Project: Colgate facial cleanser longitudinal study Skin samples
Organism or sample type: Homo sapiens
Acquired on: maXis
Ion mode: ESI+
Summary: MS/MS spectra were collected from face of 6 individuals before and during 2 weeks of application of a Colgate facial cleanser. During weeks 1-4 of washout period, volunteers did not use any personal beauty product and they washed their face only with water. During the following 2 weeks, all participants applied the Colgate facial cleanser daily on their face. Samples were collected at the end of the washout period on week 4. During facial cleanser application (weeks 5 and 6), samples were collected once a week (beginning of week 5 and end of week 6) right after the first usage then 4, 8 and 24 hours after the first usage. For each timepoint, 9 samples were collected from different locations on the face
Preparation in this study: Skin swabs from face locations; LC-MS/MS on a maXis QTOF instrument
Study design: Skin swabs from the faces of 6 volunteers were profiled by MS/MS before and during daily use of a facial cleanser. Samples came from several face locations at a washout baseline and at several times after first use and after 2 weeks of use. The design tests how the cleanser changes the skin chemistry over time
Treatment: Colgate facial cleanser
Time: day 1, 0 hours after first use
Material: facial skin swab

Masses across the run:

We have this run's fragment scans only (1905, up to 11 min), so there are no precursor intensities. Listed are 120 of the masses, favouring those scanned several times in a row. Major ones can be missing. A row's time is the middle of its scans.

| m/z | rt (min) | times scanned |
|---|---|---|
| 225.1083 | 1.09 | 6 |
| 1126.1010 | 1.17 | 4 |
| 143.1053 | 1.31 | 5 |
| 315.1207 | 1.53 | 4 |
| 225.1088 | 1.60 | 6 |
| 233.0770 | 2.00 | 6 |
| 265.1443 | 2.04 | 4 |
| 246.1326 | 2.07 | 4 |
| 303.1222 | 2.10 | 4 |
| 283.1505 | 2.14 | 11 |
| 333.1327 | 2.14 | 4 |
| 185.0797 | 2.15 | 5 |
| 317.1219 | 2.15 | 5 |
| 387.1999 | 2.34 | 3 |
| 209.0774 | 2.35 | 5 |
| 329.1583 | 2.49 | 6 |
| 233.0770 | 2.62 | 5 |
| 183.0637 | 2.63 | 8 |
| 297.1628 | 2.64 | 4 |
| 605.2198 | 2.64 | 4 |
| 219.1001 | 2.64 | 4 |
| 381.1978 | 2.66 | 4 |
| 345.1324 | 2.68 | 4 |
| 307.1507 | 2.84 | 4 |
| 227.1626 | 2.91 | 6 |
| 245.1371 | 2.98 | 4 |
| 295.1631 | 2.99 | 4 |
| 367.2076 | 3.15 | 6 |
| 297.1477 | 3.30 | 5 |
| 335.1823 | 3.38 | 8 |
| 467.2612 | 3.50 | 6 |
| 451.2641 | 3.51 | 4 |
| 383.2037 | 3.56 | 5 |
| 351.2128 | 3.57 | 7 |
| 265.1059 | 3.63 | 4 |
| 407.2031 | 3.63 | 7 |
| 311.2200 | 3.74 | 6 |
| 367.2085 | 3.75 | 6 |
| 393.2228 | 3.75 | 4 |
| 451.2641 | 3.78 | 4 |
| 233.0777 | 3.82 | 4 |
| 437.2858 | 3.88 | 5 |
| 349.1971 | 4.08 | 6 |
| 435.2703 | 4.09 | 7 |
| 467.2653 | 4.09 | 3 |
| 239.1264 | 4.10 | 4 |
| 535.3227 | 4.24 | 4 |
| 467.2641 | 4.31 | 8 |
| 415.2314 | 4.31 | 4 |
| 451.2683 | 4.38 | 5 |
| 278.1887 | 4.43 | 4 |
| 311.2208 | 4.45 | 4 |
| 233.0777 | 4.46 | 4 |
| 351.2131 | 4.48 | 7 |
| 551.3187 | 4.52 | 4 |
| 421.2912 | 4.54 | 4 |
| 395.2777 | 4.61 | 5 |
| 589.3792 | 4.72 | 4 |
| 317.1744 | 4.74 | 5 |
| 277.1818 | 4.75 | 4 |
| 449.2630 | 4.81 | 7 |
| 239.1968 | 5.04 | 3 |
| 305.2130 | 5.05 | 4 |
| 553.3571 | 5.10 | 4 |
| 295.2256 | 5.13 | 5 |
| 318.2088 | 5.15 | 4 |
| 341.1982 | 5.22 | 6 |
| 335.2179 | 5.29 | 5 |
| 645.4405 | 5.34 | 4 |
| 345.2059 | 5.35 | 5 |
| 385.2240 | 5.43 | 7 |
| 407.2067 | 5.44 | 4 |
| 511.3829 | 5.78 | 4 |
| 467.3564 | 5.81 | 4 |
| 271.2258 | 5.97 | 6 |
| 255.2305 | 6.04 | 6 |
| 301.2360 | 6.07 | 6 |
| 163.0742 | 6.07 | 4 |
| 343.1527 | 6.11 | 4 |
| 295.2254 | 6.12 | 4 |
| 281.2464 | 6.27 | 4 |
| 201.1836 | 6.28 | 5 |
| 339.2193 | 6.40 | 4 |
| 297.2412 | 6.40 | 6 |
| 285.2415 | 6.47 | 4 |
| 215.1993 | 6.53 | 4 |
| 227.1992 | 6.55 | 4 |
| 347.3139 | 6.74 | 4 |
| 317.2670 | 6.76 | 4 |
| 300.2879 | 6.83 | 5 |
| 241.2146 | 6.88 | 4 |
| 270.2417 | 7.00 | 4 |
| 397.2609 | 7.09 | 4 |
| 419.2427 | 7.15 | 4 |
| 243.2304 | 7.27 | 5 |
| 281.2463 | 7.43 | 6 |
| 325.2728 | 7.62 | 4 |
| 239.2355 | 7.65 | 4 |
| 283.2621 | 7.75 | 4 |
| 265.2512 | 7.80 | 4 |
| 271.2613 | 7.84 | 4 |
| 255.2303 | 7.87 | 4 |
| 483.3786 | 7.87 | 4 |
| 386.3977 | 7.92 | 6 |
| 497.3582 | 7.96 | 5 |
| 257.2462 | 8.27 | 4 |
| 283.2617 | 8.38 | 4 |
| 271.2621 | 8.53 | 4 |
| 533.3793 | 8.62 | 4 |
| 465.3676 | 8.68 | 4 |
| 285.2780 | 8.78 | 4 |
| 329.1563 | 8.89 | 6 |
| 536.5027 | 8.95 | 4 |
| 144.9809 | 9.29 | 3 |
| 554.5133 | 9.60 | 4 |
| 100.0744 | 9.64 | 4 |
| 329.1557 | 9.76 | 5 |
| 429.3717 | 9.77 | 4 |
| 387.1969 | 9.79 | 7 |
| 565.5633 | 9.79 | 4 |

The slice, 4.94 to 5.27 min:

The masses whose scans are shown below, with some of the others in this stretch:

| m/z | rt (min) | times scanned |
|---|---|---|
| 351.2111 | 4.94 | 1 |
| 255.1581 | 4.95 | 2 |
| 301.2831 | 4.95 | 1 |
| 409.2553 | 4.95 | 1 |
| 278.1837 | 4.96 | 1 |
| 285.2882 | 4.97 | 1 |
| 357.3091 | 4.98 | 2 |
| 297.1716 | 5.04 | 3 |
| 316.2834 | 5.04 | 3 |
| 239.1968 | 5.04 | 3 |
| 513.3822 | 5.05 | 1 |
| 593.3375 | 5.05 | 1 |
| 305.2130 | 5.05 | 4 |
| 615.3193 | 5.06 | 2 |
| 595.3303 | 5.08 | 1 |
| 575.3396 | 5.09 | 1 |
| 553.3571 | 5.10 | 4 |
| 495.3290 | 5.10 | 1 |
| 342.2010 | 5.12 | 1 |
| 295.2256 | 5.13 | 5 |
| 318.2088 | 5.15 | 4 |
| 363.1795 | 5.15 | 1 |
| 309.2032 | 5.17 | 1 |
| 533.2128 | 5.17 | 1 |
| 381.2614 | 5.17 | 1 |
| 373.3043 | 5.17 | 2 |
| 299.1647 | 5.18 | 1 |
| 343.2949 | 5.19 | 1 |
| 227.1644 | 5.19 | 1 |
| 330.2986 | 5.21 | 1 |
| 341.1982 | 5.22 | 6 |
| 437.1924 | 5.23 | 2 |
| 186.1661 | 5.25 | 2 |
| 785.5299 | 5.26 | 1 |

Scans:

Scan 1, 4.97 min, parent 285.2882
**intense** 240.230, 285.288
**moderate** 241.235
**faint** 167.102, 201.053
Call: Likely N-[3-(Dimethylamino)propyl]dodecanamide, CCCCCCCCCCCC(=O)NCCCN(C)C or a close isomer (C17H36N2O, [M+H]+). This scan alone may not settle the call.
Peaks:
  240.230 C15H30NO+
  285.288 C17H37N2O+ precursor

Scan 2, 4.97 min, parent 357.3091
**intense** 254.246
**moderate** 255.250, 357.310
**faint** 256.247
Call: Tentative composition C20H41N2O3+. This scan alone may not settle the call.
Peaks:
  254.246 C16H32NO+
  357.310 C20H41N2O3+ precursor

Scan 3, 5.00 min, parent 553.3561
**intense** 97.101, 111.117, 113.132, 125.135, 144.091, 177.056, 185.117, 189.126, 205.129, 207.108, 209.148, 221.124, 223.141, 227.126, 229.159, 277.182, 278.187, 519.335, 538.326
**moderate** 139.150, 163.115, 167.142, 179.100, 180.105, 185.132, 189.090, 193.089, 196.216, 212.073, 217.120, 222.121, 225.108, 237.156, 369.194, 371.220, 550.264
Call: The ion at 277.182 would be the monomer if this is a proton-bound dimer. By mass alone: 113.132 C8H17+, 111.117 C8H15+, 97.101 C7H13+. Formula: undetermined. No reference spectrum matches.

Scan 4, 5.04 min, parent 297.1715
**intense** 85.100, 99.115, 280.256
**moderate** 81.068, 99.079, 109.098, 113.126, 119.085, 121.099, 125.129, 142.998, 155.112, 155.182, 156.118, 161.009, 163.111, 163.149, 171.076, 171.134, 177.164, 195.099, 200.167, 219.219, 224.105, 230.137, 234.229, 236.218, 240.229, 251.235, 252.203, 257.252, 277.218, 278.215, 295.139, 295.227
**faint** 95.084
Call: By mass alone: 163.111 C11H15O+, 119.085 C9H11+, 99.115 C7H15+, 85.100 C6H13+. Formula: undetermined. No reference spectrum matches.

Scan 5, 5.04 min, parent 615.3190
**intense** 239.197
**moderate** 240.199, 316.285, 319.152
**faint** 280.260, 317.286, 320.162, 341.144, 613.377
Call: Tentative composition C26H56NaO10S2+. Likely class: Organic sulfuric acids and derivatives.
Possible structures for C13H28O5S [2M+Na]+ (probability):
  13-hydroxytridecyl hydrogen sulfate, O=S(=O)(O)OCCCCCCCCCCCCCO 8%
  CCCCCCCCCCOCCCOS(=O)(=O)O (in silico) 3%
  something else 89%

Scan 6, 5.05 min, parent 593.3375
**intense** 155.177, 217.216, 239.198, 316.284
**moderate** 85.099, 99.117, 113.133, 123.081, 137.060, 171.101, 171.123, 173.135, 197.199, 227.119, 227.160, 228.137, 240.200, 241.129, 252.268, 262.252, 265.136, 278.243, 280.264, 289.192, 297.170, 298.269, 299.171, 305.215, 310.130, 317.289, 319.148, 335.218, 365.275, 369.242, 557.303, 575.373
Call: Tentative composition C26H57O10S2+. This ion alone may not settle the call.

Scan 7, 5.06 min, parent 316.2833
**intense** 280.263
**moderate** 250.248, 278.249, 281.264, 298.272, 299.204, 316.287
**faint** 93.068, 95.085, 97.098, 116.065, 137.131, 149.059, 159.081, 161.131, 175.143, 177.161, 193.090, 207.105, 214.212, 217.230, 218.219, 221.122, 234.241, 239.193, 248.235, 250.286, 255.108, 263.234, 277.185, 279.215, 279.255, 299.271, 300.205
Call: Ion C18H38NO3+, likely [M+H]+ of C18H37NO3; structure open. This scan alone may not settle the call.
Peaks:
  161.131 C12H17+
  263.234 C18H31O+
  280.263 C18H34NO+
  298.272 C18H36NO2+

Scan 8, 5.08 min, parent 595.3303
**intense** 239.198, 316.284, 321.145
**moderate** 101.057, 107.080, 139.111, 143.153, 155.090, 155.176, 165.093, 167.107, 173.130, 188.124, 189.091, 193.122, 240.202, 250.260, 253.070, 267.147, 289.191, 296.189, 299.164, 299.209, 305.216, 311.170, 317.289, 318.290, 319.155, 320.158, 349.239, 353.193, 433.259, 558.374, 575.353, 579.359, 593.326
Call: By mass alone: 143.153 C8H19N2+, 107.080 C3H11N2O2+. Formula: undetermined. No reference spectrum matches.

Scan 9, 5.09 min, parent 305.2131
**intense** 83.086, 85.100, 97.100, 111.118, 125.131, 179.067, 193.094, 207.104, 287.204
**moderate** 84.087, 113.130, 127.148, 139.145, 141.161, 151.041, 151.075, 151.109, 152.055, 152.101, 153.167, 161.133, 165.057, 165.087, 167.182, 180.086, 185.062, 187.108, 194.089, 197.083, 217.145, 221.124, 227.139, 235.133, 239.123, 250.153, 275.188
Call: By mass alone: 127.148 C9H19+, 125.131 C9H17+, 97.100 C7H13+, 85.100 C6H13+. Formula: undetermined. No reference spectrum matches.

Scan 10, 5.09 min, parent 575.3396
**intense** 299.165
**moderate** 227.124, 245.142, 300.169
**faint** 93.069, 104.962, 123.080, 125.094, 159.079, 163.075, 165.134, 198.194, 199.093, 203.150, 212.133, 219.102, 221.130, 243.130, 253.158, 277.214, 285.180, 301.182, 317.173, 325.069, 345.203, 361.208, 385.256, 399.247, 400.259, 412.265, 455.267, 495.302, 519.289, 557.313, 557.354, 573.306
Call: Ion formula C29H51O11+; adduct and structure open. This scan alone may not settle the call.

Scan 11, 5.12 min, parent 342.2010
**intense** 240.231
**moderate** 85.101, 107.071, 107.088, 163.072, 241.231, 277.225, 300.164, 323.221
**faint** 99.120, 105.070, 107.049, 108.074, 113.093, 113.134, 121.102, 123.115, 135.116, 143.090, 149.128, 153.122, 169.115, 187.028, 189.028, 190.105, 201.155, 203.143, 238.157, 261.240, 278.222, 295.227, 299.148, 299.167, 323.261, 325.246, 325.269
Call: Tentative composition C15H33O6S+. What was isolated is the M+1 isotope of that ion.

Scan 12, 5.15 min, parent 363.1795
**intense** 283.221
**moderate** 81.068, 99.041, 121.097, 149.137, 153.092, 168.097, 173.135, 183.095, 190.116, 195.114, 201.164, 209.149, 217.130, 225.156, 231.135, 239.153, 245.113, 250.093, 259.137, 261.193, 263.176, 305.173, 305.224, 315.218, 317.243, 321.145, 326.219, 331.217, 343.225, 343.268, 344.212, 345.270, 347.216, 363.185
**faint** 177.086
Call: Ion C15H32NaO6S+, likely [M+Na]+ of C15H32O6S; structure open. This scan alone may not settle the call.
Possible structures for C15H32O6S [M+Na]+ (probability):
  2-(2-undecoxyethoxy)ethyl hydrogen sulfate, CCCCCCCCCCCOCCOCCOS(=O)(=O)O 18%
  (3-dodecoxy-2-hydroxypropyl) hydrogen sulfate, CCCCCCCCCCCCOCC(O)COS(=O)(=O)O 9%
  (2-dodecoxy-3-hydroxypropyl) hydrogen sulfate, CCCCCCCCCCCCOC(CO)COS(=O)(=O)O 3%
  something else 70%
Peaks:
  81.068 C6H9+
  99.041 C3H8NaO2+
  173.135 C10H21S+
  209.149 C11H22NaO2+
  283.221 C15H32NaO3+

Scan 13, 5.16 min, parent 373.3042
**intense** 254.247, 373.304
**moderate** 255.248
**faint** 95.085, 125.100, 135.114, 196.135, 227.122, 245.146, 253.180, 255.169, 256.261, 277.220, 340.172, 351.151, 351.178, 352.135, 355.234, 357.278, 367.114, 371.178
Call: Tentatively CCCCCCCCCCCCCC(=O)NCCN(CCO)CC(=O)O or a related isomer (C20H40N2O4, [M+H]+). Likely class: Carboxylic acids and derivatives. This scan alone may not settle the call.
Peaks:
  95.085 C7H11+
  254.247 C16H32NO+
  373.304 C20H41N2O4+ precursor

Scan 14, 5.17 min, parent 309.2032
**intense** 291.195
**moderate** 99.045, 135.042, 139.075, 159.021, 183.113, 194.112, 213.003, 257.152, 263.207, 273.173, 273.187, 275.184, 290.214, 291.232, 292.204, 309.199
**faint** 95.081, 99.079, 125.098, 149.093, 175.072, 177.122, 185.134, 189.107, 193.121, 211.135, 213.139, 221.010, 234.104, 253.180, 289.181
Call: Ion C18H29O4+, likely [M+H]+ of C18H28O4; structure open. This scan alone may not settle the call.
Peaks:
  99.079 C6H11O+
  139.075 C8H11O2+
  193.121 C12H17O2+
  257.152 C17H21O2+
  291.195 C18H27O3+

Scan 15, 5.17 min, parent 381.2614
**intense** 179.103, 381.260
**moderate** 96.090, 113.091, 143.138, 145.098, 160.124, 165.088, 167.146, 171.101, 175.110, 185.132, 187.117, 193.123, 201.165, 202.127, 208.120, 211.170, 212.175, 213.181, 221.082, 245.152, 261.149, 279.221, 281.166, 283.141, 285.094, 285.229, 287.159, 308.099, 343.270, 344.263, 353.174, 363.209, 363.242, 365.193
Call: Tentative composition C22H37O5+. This scan alone may not settle the call. Some main peaks are unassigned, so the spectrum may be mixed.

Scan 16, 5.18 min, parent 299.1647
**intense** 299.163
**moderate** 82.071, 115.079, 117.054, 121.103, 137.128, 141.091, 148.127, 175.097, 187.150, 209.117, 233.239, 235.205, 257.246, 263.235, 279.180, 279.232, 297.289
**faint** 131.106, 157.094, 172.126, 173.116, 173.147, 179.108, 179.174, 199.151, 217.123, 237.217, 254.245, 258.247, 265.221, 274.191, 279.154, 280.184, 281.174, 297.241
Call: Tentative composition C19H23O3+. This scan alone may not settle the call.

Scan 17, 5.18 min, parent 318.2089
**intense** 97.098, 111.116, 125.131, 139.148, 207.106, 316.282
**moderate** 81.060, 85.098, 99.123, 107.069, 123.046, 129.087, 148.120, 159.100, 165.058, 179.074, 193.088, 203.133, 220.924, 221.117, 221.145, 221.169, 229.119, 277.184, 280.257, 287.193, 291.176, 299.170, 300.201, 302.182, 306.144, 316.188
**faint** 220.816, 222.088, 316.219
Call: Tentative composition C16H32NO3S+.

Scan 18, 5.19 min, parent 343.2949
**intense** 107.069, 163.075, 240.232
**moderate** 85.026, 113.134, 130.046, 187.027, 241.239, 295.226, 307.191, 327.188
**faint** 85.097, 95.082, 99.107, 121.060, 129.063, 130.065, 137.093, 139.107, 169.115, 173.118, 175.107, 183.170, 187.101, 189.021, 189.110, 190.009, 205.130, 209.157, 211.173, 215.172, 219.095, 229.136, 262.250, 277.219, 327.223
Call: Tentative composition C19H39N2O3+. Likely class: Carboxylic acids and derivatives.
Peaks:
  107.069 C4H11O3+
  121.060 C3H9N2O3+
  130.065 C9H8N+
  163.075 C10H11O2+
  175.107 C7H15N2O3+
  215.172 C11H23N2O2+
  240.232 C15H30NO+
  262.250 C18H32N+

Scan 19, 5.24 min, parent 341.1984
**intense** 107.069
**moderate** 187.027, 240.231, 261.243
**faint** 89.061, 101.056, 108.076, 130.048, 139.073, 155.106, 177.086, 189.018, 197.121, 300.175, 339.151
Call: Comes out with scan 12, and the two masses fit one molecule, C15H32O6S, as [M+Na]+ there and [M+H]+ here. Tentatively 2-(2-undecoxyethoxy)ethyl hydrogen sulfate, CCCCCCCCCCCOCCOCCOS(=O)(=O)O or a related isomer (C15H32O6S, [M+H]+). Likely class: Organic sulfuric acids and derivatives. This scan alone may not settle the call.
Peaks:
  107.069 C4H11O3+
  187.027 C4H11O6S+

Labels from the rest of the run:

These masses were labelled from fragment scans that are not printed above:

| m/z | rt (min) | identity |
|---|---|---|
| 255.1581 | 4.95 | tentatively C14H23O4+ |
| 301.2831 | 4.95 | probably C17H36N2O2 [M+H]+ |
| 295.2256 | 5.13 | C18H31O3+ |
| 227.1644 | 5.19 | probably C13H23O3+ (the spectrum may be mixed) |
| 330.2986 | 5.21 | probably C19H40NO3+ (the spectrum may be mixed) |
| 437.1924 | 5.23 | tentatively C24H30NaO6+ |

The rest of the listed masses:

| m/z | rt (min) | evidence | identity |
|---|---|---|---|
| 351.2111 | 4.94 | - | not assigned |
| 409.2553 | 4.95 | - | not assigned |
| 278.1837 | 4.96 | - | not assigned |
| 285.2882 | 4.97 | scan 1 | likely N-[3-(Dimethylamino)propyl]dodecanamide or an isomer, C17H36N2O [M+H]+, usually a lab contaminant |
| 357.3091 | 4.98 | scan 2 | tentatively C20H41N2O3+ |
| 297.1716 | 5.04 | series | likely a PEG-type polymer or detergent, in a series with steps of C2H4O |
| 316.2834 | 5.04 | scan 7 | probably C18H37NO3 [M+H]+ |
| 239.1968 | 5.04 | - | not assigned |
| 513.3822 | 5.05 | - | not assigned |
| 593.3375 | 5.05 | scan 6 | tentatively C26H57O10S2+ |
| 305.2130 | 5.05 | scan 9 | not assigned |
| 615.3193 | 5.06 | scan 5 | tentatively C26H56NaO10S2+ |
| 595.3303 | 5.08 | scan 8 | not assigned |
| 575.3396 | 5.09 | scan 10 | probably C29H51O11+ |
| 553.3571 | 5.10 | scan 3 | not assigned |
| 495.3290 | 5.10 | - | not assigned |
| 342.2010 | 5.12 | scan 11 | perhaps an isotope peak of C15H33O6S+ |
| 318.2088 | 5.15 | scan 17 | tentatively C16H32NO3S+ |
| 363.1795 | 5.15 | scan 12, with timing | probably [M+Na]+ of the molecule that gives 341.1982 (tentatively 2-(2-undecoxyethoxy)ethyl hydrogen sulfate or an isomer), usually a lab contaminant |
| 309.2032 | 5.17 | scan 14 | probably C18H28O4 [M+H]+ |
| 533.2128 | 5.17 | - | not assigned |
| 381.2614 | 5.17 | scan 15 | tentatively C22H37O5+ (the spectrum may be mixed) |
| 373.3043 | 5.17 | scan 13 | tentatively CCCCCCCCCCCCCC(=O)NCCN(CCO)CC(=O)O or an isomer, C20H40N2O4 [M+H]+, usually a lab contaminant |
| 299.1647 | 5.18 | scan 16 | tentatively C19H23O3+ |
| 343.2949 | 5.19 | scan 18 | tentatively C19H39N2O3+ |
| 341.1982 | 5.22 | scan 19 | tentatively 2-(2-undecoxyethoxy)ethyl hydrogen sulfate or an isomer, C15H32O6S [M+H]+, usually a lab contaminant |
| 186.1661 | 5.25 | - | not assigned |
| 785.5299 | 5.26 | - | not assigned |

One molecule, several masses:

- At 5.22 min, 2 masses probably come from one molecule, tentatively 2-(2-undecoxyethoxy)ethyl hydrogen sulfate or an isomer (C15H32O6S), usually a lab contaminant: 341.1982 [M+H]+ and 363.1795 [M+Na]+.